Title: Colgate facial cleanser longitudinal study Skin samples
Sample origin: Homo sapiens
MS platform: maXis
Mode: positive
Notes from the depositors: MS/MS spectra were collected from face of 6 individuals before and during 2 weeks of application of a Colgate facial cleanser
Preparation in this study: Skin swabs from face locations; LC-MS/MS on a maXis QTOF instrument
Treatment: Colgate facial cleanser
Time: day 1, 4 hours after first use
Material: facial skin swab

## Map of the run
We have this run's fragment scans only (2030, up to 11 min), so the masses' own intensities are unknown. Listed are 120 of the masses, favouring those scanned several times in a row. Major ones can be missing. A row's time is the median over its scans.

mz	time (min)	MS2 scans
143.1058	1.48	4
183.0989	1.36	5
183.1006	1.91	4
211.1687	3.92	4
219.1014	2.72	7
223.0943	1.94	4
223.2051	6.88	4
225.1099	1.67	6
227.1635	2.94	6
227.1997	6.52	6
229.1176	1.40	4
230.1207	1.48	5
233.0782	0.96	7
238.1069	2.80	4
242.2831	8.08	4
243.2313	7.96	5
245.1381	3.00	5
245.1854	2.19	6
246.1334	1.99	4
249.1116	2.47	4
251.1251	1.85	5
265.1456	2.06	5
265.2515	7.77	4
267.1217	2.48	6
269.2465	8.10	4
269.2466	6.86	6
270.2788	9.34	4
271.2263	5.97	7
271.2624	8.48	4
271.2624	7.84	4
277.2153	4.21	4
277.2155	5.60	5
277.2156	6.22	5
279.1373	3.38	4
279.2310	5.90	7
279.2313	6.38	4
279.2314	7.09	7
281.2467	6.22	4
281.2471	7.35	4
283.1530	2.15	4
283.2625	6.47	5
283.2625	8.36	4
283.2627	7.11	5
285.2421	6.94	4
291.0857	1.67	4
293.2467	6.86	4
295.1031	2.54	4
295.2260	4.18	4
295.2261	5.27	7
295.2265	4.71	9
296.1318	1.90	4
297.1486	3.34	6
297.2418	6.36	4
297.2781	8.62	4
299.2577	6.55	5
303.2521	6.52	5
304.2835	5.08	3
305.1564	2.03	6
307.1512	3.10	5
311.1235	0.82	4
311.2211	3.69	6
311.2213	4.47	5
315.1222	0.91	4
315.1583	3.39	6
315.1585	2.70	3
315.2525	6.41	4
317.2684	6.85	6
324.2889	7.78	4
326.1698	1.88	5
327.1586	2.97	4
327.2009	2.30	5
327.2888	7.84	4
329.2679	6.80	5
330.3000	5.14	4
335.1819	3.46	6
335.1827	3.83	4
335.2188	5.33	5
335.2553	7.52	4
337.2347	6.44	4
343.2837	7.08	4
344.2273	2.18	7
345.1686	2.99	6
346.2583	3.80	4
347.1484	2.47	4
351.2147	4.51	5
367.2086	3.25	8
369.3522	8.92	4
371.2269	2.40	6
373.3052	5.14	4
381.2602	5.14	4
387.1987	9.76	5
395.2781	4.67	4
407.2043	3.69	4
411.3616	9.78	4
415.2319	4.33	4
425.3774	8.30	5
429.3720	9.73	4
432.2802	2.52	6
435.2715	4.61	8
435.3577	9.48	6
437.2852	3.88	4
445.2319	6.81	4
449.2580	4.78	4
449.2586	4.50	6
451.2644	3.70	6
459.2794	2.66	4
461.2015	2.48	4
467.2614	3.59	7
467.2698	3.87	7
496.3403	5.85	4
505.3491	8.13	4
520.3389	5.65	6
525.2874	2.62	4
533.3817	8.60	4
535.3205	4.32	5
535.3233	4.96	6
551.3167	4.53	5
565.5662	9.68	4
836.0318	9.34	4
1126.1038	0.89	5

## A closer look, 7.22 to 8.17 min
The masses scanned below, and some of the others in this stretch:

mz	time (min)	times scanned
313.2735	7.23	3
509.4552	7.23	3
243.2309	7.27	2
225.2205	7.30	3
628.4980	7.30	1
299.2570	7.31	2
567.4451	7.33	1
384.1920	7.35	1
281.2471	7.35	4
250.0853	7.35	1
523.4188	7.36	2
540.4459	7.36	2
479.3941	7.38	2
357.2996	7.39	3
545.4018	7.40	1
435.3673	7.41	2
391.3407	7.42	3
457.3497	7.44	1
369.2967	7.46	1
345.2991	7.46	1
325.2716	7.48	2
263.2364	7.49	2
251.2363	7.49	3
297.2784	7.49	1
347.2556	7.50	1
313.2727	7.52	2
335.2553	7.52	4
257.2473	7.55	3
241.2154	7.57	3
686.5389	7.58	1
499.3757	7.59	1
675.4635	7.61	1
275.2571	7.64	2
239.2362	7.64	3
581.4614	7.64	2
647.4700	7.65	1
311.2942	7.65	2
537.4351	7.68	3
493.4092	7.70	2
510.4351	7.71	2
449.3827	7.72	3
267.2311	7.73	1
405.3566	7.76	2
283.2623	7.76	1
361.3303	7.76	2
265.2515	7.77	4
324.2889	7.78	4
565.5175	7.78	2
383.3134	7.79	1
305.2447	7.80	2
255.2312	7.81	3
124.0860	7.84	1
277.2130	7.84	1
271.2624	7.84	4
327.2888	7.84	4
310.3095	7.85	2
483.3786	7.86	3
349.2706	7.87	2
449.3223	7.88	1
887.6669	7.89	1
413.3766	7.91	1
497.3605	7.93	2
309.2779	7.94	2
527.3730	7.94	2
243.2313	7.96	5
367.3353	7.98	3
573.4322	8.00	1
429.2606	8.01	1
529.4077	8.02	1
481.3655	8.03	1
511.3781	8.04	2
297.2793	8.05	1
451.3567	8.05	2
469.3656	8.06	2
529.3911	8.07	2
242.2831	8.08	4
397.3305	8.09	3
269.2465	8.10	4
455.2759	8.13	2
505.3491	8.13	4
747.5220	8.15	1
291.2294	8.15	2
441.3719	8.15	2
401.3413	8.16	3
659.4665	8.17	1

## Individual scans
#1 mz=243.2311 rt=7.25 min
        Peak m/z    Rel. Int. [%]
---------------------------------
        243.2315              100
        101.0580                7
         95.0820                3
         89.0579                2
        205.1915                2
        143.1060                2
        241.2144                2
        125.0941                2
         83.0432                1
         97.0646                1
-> Best ion formula, uncertain: C15H31O2+.

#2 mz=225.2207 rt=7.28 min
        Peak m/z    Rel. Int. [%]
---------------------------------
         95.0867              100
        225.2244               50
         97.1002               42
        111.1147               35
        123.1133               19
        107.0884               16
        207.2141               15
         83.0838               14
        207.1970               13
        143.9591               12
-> The ion is C15H29O+. A better scan would help confirm this.

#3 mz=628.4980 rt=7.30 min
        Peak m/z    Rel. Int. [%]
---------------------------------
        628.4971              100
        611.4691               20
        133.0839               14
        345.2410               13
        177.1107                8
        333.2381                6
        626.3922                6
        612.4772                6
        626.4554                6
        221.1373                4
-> Ion C32H70NO10+, likely [M+NH4]+ of C32H66O10; structure open.

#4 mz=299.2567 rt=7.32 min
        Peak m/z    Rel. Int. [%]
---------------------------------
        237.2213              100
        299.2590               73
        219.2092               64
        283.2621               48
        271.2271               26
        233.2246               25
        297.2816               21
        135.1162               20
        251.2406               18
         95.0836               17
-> The ion is C18H35O3+.

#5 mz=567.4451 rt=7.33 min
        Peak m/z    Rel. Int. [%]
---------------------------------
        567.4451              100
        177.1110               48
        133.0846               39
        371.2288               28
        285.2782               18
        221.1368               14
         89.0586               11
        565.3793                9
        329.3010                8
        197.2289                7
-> Ion C30H63O9+, likely [M+H]+ of C30H62O9; structure open. Confidence 0.90. Likely class: Organooxygen compounds.
Ranked candidates for C30H62O9 [M+H]+:
CCCCCCCCCCCCCCOCCOCCOCCOCCOCCOCCOCCOCCO (49%)
something else (51%)
Fragment ions:
89.0586: C4H9O2+
133.0846: C6H13O3+
177.1110: C8H17O4+
221.1368: C10H21O5+
285.2782: C18H37O2+
329.3010: C20H41O3+
371.2288: C16H35O9+
567.4451: C30H63O9+ (precursor)

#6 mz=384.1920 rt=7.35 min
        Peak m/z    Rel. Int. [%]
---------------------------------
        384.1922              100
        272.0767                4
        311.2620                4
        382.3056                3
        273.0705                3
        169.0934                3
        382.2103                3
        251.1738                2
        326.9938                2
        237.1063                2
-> The ion is C24H27NNaO2+. This ion alone may not settle the call.

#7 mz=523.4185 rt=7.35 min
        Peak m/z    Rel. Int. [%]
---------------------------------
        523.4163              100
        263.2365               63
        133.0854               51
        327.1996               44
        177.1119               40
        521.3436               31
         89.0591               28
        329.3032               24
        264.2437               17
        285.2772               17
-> Ion C28H59O8+, likely [M+H]+ of C28H58O8; structure open. Confidence 0.85. Likely class: Organooxygen compounds.
Ranked candidates for C28H58O8 [M+H]+:
CCCCCCCCCCCCCCOCCOCCOCCOCCOCCOCCOCCO (19%)
something else (81%)
Fragment ions:
263.2365: C18H31O+
285.2772: C18H37O2+
327.1996: C14H31O8+
329.3032: C20H41O3+
523.4163: C28H59O8+ (precursor)

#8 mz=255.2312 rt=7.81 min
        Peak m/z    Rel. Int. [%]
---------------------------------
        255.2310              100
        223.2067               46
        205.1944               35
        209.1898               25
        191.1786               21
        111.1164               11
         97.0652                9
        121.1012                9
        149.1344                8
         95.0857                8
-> The ion is C16H31O2+. Confidence 1.00. Likely class: Fatty Acyls.
Fragment ions:
95.0857: C7H11+
97.0652: C6H9O+
111.1164: C8H15+
121.1012: C9H13+
191.1786: C14H23+
205.1944: C15H25+
209.1898: C14H25O+ loss of C2H6O
255.2310: C16H31O2+ (precursor)

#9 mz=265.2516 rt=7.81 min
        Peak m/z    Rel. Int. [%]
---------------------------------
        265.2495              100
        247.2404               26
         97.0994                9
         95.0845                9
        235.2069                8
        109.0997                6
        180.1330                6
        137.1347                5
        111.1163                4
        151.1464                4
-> Ion C18H33O+, likely [M+H]+ of C18H32O; structure open. Confidence 0.79.
Fragment ions:
95.0845: C7H11+
109.0997: C8H13+
111.1163: C8H15+
151.1464: C11H19+
247.2404: C18H31+ loss of H2O
265.2495: C18H33O+ (precursor)

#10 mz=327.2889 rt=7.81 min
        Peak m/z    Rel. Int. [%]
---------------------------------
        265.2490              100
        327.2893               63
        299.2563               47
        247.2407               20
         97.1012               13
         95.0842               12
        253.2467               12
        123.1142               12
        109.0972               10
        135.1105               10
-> Ion C20H39O3+, likely [M+H]+ of C20H38O3; structure open.

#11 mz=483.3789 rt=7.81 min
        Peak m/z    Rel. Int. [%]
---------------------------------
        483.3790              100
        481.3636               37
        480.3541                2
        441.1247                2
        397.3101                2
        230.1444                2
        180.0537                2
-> Best ion formula, uncertain: C30H52NaO3+. A better scan would help confirm this.

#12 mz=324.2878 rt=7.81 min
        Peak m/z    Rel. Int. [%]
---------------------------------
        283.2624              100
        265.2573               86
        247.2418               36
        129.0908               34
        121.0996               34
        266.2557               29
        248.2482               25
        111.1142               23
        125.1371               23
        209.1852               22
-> The ion is C20H38NO2+. A better scan would help confirm this.

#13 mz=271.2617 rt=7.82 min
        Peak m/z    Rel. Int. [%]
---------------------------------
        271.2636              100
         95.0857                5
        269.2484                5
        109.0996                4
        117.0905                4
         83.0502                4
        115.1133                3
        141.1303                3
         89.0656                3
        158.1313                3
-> Best ion formula, uncertain: C17H35O2+.

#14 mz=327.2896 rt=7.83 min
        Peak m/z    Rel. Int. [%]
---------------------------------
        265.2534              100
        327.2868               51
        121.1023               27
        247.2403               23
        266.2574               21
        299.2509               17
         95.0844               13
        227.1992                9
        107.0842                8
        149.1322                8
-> Ion C20H39O3+, likely [M+H]+ of C20H38O3; structure open. Confidence 0.82.
Fragment ions:
95.0844: C7H11+
107.0842: C8H11+
149.1322: C11H17+
227.1992: C14H27O2+
247.2403: C18H31+
265.2534: C18H33O+ loss of C2H6O2
327.2868: C20H39O3+ (precursor)

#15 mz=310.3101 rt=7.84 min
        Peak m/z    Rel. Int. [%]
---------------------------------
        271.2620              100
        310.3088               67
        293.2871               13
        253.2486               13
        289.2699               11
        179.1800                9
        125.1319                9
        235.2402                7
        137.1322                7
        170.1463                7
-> Best ion formula, uncertain: C20H40NO+. A better scan would help confirm this. Some main peaks are unassigned, so the spectrum may be mixed.

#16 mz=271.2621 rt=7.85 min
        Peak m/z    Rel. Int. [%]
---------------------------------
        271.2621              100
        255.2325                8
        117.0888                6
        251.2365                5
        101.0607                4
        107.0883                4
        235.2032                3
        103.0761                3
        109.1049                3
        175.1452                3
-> The ion is C17H35O2+.

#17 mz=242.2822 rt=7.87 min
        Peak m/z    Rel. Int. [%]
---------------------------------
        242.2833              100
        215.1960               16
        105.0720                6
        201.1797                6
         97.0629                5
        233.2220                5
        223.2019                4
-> The ion is C16H36N+. A better scan would help confirm this.

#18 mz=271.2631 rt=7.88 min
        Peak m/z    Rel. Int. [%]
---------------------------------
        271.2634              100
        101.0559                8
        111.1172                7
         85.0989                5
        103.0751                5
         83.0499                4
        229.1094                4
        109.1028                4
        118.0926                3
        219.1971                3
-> Best ion formula, uncertain: C17H35O2+.

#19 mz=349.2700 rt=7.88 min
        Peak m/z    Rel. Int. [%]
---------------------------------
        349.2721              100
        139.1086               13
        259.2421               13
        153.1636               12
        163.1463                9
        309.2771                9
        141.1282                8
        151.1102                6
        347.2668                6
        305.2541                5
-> Elutes with scan 10, and the two masses fit one molecule, C20H38O3, as [M+H]+ there and [M+Na]+ here. That would make the ion C20H38NaO3+.
Fragment ions:
139.1086: C7H16NaO+
151.1102: C10H15O+
153.1636: C11H21+
259.2421: C19H31+
349.2721: C20H38NaO3+ (precursor)

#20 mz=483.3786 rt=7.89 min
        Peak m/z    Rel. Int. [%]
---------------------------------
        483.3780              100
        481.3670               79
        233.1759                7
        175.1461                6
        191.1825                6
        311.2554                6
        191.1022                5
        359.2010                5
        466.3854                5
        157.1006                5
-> Best ion formula, uncertain: C30H52NaO3+. A better scan would help confirm this.

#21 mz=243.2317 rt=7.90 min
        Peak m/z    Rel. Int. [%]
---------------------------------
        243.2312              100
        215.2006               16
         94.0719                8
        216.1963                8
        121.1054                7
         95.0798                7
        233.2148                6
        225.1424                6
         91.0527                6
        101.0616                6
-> Ion C15H31O2+, likely [M+H]+ of C15H30O2; structure open.

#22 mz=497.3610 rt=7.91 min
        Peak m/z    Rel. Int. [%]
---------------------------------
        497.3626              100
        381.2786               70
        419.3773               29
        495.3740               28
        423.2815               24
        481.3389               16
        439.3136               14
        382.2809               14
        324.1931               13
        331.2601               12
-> The ion is C30H50NaO4+. A better scan would help confirm this.

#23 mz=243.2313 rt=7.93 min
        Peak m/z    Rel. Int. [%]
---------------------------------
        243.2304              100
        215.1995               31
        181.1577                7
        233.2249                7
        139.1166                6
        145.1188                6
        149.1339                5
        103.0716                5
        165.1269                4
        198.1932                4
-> Best ion formula, uncertain: C15H31O2+.

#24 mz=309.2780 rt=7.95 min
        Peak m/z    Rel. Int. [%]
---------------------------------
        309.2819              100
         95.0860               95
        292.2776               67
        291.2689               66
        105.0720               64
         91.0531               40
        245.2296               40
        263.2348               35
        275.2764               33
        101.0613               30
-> Mass differences fit C2H6O to 263.2348. Small ions: 95.0860 C7H11+.

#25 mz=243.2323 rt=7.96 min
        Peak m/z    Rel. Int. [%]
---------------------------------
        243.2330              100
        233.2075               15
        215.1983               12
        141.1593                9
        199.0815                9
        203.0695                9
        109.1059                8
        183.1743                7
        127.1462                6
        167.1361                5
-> The ion is C15H31O2+. A better scan would help confirm this.

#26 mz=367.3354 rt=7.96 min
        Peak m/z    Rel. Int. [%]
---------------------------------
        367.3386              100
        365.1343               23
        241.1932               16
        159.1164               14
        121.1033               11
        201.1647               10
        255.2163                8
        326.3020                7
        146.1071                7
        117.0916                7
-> Small ions: 159.1164 C12H15+, 117.0916 C6H13O2+.

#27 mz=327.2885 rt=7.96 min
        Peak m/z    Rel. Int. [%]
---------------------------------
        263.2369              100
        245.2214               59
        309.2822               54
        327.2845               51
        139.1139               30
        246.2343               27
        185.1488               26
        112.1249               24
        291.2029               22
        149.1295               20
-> No annotation.

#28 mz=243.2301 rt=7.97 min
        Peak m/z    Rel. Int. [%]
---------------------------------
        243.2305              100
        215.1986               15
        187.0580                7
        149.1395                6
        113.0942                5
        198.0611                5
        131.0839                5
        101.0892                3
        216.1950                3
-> Tentatively Ethyl tridecanoate, CCCCCCCCCCCCC(=O)OCC or a related isomer (C15H30O2, [M+H]+).

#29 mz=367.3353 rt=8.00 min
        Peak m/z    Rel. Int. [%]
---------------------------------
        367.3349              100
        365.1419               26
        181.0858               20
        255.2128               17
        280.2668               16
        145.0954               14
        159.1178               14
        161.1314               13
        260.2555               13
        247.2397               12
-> The ion is C27H43+. A better scan would help confirm this.

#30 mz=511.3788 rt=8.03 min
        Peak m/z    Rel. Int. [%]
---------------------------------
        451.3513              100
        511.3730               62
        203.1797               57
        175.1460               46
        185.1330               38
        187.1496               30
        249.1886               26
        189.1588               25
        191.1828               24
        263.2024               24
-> Best ion formula, uncertain: C33H51O4+. Some main peaks are unassigned, so the spectrum may be mixed.

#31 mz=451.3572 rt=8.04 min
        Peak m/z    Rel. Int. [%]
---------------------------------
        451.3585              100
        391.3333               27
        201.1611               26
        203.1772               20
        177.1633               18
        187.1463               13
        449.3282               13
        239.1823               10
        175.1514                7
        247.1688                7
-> The ion is C31H47O2+. A better scan would help confirm this.

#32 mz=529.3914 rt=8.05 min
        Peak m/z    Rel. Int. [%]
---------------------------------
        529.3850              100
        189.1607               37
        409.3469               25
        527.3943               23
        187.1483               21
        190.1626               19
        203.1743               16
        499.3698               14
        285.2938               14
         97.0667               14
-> Best ion formula, uncertain: C33H53O5+. A better scan would help confirm this. Some main peaks are unassigned, so the spectrum may be mixed.

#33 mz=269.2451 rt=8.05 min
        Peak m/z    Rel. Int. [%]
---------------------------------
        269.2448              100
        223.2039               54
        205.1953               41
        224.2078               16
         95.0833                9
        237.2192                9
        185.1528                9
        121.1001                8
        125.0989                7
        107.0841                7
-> A weak lead: FA 15:1 ethyl ester, C17H32O2, [M+H]+. Confidence 0.53.
Fragment ions:
107.0841: C8H11+
121.1001: C9H13+
185.1528: C11H21O2+ loss of C6H12
205.1953: C15H25+
223.2039: C15H27O+ loss of C2H6O
237.2192: C16H29O+ loss of CH4O
269.2448: C17H33O2+ (precursor)

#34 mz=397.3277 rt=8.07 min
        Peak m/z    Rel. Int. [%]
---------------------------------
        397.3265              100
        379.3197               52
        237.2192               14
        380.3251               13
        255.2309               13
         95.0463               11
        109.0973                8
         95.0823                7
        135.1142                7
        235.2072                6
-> The ion is C24H45O4+. A better scan would help confirm this. Confidence 0.94.
Ranked candidates for C24H44O4 [M+H]+:
Rickiol E3, CC1CC(O)CC(O)CCCCCCCCCCCCCCCC=CC(=O)O1 (7%)
Rickiol E2, CC(O)CC1CC(O)CCCCCCCCCCCCCCCC=CC(=O)O1 (4%)
Rickiol E, CC(O)CC(O)CC1CCCCCCCCCCCCCCCC=CC(=O)O1 (3%)
something else (86%)
Fragment ions:
237.2192: C16H29O+
255.2309: C16H31O2+
379.3197: C24H43O3+ loss of H2O
397.3265: C24H45O4+ (precursor)

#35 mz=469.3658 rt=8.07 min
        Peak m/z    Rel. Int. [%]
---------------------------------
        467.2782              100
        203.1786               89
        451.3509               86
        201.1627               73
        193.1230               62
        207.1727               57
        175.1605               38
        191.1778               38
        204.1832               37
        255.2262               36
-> No annotation.

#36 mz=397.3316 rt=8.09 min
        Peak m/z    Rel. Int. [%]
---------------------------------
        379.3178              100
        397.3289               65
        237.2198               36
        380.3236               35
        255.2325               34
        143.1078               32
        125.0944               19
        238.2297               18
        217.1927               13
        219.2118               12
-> Tentatively 3-hydroxy octanoic acid-C16:1, CCCCCCC=CCCCCCCCC(=O)OC(CCCCC)CC(=O)O or a related isomer (C24H44O4, [M+H]+). Confidence 0.63.
Fragment ions:
125.0944: C8H13O+
217.1927: C16H25+
237.2198: C16H29O+
255.2325: C16H31O2+
379.3178: C24H43O3+ loss of H2O
397.3289: C24H45O4+ (precursor)

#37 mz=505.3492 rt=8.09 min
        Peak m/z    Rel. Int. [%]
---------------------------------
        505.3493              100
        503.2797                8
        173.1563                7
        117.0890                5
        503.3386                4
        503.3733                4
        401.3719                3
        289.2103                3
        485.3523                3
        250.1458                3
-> Best ion formula, uncertain: C30H49O6+. A better scan would help confirm this.

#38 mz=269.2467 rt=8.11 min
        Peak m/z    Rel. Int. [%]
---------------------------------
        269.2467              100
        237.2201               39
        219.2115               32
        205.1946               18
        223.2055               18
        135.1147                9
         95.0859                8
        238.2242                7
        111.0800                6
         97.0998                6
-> A weak lead: FA 16:1 methyl ester, C17H32O2, [M+H]+. Confidence 0.59.
Fragment ions:
95.0859: C7H11+
97.0998: C7H13+
111.0800: C7H11O+
205.1946: C15H25+
219.2115: C16H27+
223.2055: C15H27O+ loss of C2H6O
237.2201: C16H29O+ loss of CH4O
269.2467: C17H33O2+ (precursor)

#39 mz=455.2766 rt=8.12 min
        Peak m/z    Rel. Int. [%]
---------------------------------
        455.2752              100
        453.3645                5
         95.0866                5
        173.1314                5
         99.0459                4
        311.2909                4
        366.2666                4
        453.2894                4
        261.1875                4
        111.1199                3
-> Best ion formula, uncertain: C26H40NaO5+. This ion alone may not settle the call.

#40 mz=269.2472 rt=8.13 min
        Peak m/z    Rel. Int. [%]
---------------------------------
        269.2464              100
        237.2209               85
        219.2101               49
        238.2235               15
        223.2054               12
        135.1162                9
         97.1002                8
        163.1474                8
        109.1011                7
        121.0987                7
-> The ion is C17H33O2+. Confidence 1.00. Likely class: Fatty Acyls.
Fragment ions:
97.1002: C7H13+
109.1011: C8H13+
135.1162: C10H15+
219.2101: C16H27+
223.2054: C15H27O+ loss of C2H6O
237.2209: C16H29O+ loss of CH4O
269.2464: C17H33O2+ (precursor)

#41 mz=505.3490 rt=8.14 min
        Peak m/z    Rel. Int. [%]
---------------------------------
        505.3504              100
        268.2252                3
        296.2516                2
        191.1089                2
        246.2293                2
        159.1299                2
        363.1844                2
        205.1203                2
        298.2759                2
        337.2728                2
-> Best ion formula, uncertain: C30H49O6+. A better scan would help confirm this.

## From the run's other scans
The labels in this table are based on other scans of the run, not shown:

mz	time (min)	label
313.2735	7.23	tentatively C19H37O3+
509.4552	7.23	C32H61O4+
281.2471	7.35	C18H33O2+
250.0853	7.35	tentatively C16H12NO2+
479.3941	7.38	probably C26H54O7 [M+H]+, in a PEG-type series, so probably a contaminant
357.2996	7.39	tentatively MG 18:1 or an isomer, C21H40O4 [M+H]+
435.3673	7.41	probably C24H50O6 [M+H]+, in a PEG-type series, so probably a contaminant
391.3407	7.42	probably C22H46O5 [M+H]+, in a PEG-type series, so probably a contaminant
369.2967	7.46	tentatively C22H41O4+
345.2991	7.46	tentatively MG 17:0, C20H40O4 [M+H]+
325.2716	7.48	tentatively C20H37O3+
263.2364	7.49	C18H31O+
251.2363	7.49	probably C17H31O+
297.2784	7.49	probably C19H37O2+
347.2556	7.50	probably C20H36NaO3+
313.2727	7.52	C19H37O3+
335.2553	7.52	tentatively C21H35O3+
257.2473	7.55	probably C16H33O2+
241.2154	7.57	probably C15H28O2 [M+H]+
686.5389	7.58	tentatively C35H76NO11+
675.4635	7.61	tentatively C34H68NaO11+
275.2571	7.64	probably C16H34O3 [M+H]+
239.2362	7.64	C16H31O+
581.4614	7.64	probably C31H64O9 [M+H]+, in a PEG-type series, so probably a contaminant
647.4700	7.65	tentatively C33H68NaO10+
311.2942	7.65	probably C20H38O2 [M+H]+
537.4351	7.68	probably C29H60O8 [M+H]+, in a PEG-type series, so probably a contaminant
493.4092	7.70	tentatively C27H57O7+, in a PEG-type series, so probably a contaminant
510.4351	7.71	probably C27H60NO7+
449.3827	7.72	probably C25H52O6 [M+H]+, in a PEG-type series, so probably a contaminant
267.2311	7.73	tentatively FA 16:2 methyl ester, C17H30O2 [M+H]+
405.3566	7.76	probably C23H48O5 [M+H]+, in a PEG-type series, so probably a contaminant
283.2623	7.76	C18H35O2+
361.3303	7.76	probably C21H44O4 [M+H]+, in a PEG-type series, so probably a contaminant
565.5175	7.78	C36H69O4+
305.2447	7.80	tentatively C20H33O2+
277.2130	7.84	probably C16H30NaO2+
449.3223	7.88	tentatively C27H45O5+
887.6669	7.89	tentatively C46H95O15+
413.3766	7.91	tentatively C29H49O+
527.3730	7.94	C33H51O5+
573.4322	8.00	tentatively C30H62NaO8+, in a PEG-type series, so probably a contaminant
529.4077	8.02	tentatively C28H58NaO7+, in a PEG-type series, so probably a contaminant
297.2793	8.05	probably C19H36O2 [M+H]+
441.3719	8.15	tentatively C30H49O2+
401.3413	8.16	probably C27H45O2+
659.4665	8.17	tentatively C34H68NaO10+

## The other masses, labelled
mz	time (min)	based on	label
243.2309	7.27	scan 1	tentatively C15H31O2+
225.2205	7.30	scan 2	probably C15H29O+
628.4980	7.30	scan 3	probably C32H66O10 [M+NH4]+
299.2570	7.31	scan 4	probably C18H35O3+
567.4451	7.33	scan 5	probably C30H62O9 [M+H]+, in a PEG-type series, so probably a contaminant
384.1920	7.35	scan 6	probably C24H27NNaO2+
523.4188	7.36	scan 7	probably C28H58O8 [M+H]+, in a PEG-type series, so probably a contaminant
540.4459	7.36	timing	probably [M+NH4]+ of the molecule that gives 523.4188 (C28H58O8), in a PEG-type series, so probably a contaminant
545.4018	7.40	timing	probably [M+Na]+ of the molecule that gives 523.4188 (C28H58O8), in a PEG-type series, so probably a contaminant
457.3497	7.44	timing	probably [M+Na]+ of the molecule that gives 435.3673 (C24H50O6), in a PEG-type series, so probably a contaminant
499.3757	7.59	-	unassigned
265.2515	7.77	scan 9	probably C18H32O [M+H]+
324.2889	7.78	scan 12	probably C20H38NO2+
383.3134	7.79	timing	probably [M+Na]+ of the molecule that gives 361.3303 (C21H44O4), in a PEG-type series, so probably a contaminant
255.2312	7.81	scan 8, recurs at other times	C16H31O2+ (perhaps background, or a peak's tail)
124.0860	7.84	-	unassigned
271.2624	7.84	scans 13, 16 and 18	tentatively C17H35O2+
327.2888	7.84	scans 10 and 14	probably C20H38O3 [M+H]+
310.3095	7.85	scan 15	tentatively C20H40NO+ (the spectrum may be mixed)
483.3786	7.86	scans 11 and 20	tentatively C30H52NaO3+
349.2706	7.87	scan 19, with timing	probably [M+Na]+ of the molecule that gives 327.2888 (C20H38O3)
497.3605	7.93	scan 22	probably C30H50NaO4+
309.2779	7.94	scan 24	unassigned
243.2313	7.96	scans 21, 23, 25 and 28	tentatively Ethyl tridecanoate or an isomer, C15H30O2 [M+H]+
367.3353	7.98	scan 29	probably C27H43+
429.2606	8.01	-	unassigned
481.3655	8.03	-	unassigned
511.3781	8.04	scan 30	tentatively C33H51O4+ (the spectrum may be mixed)
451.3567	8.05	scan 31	probably C31H47O2+
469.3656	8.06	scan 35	unassigned
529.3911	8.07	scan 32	tentatively C33H53O5+ (the spectrum may be mixed)
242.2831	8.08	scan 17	probably C16H36N+
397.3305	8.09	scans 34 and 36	tentatively 3-hydroxy octanoic acid-C16:1 or an isomer, C24H44O4 [M+H]+, though it lies in a PEG-type series
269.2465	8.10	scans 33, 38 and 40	tentatively FA 15:1 ethyl ester, C17H32O2 [M+H]+
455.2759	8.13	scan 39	tentatively C26H40NaO5+
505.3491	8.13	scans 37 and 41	tentatively C30H49O6+
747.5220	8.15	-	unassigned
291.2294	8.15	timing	probably [M+Na]+ of the molecule that gives 269.2465 (tentatively FA 15:1 ethyl ester)

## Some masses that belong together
- At 7.36 min, 3 masses probably come from one molecule, C28H58O8, in a PEG-type series, so probably a contaminant: 523.4188 [M+H]+, 545.4018 [M+Na]+ and 540.4459 [M+NH4]+.
- At 7.41 min, 2 masses probably come from one molecule, C24H50O6, in a PEG-type series, so probably a contaminant: 435.3673 [M+H]+ and 457.3497 [M+Na]+.
- At 7.76 min, 2 masses probably come from one molecule, C21H44O4, in a PEG-type series, so probably a contaminant: 361.3303 [M+H]+ and 383.3134 [M+Na]+.
- At 7.84 min, 2 masses probably come from one molecule, C20H38O3: 327.2888 [M+H]+ and 349.2706 [M+Na]+.
- At 8.10 min, 2 masses probably come from one molecule, tentatively FA 15:1 ethyl ester (C17H32O2): 269.2465 [M+H]+ and 291.2294 [M+Na]+.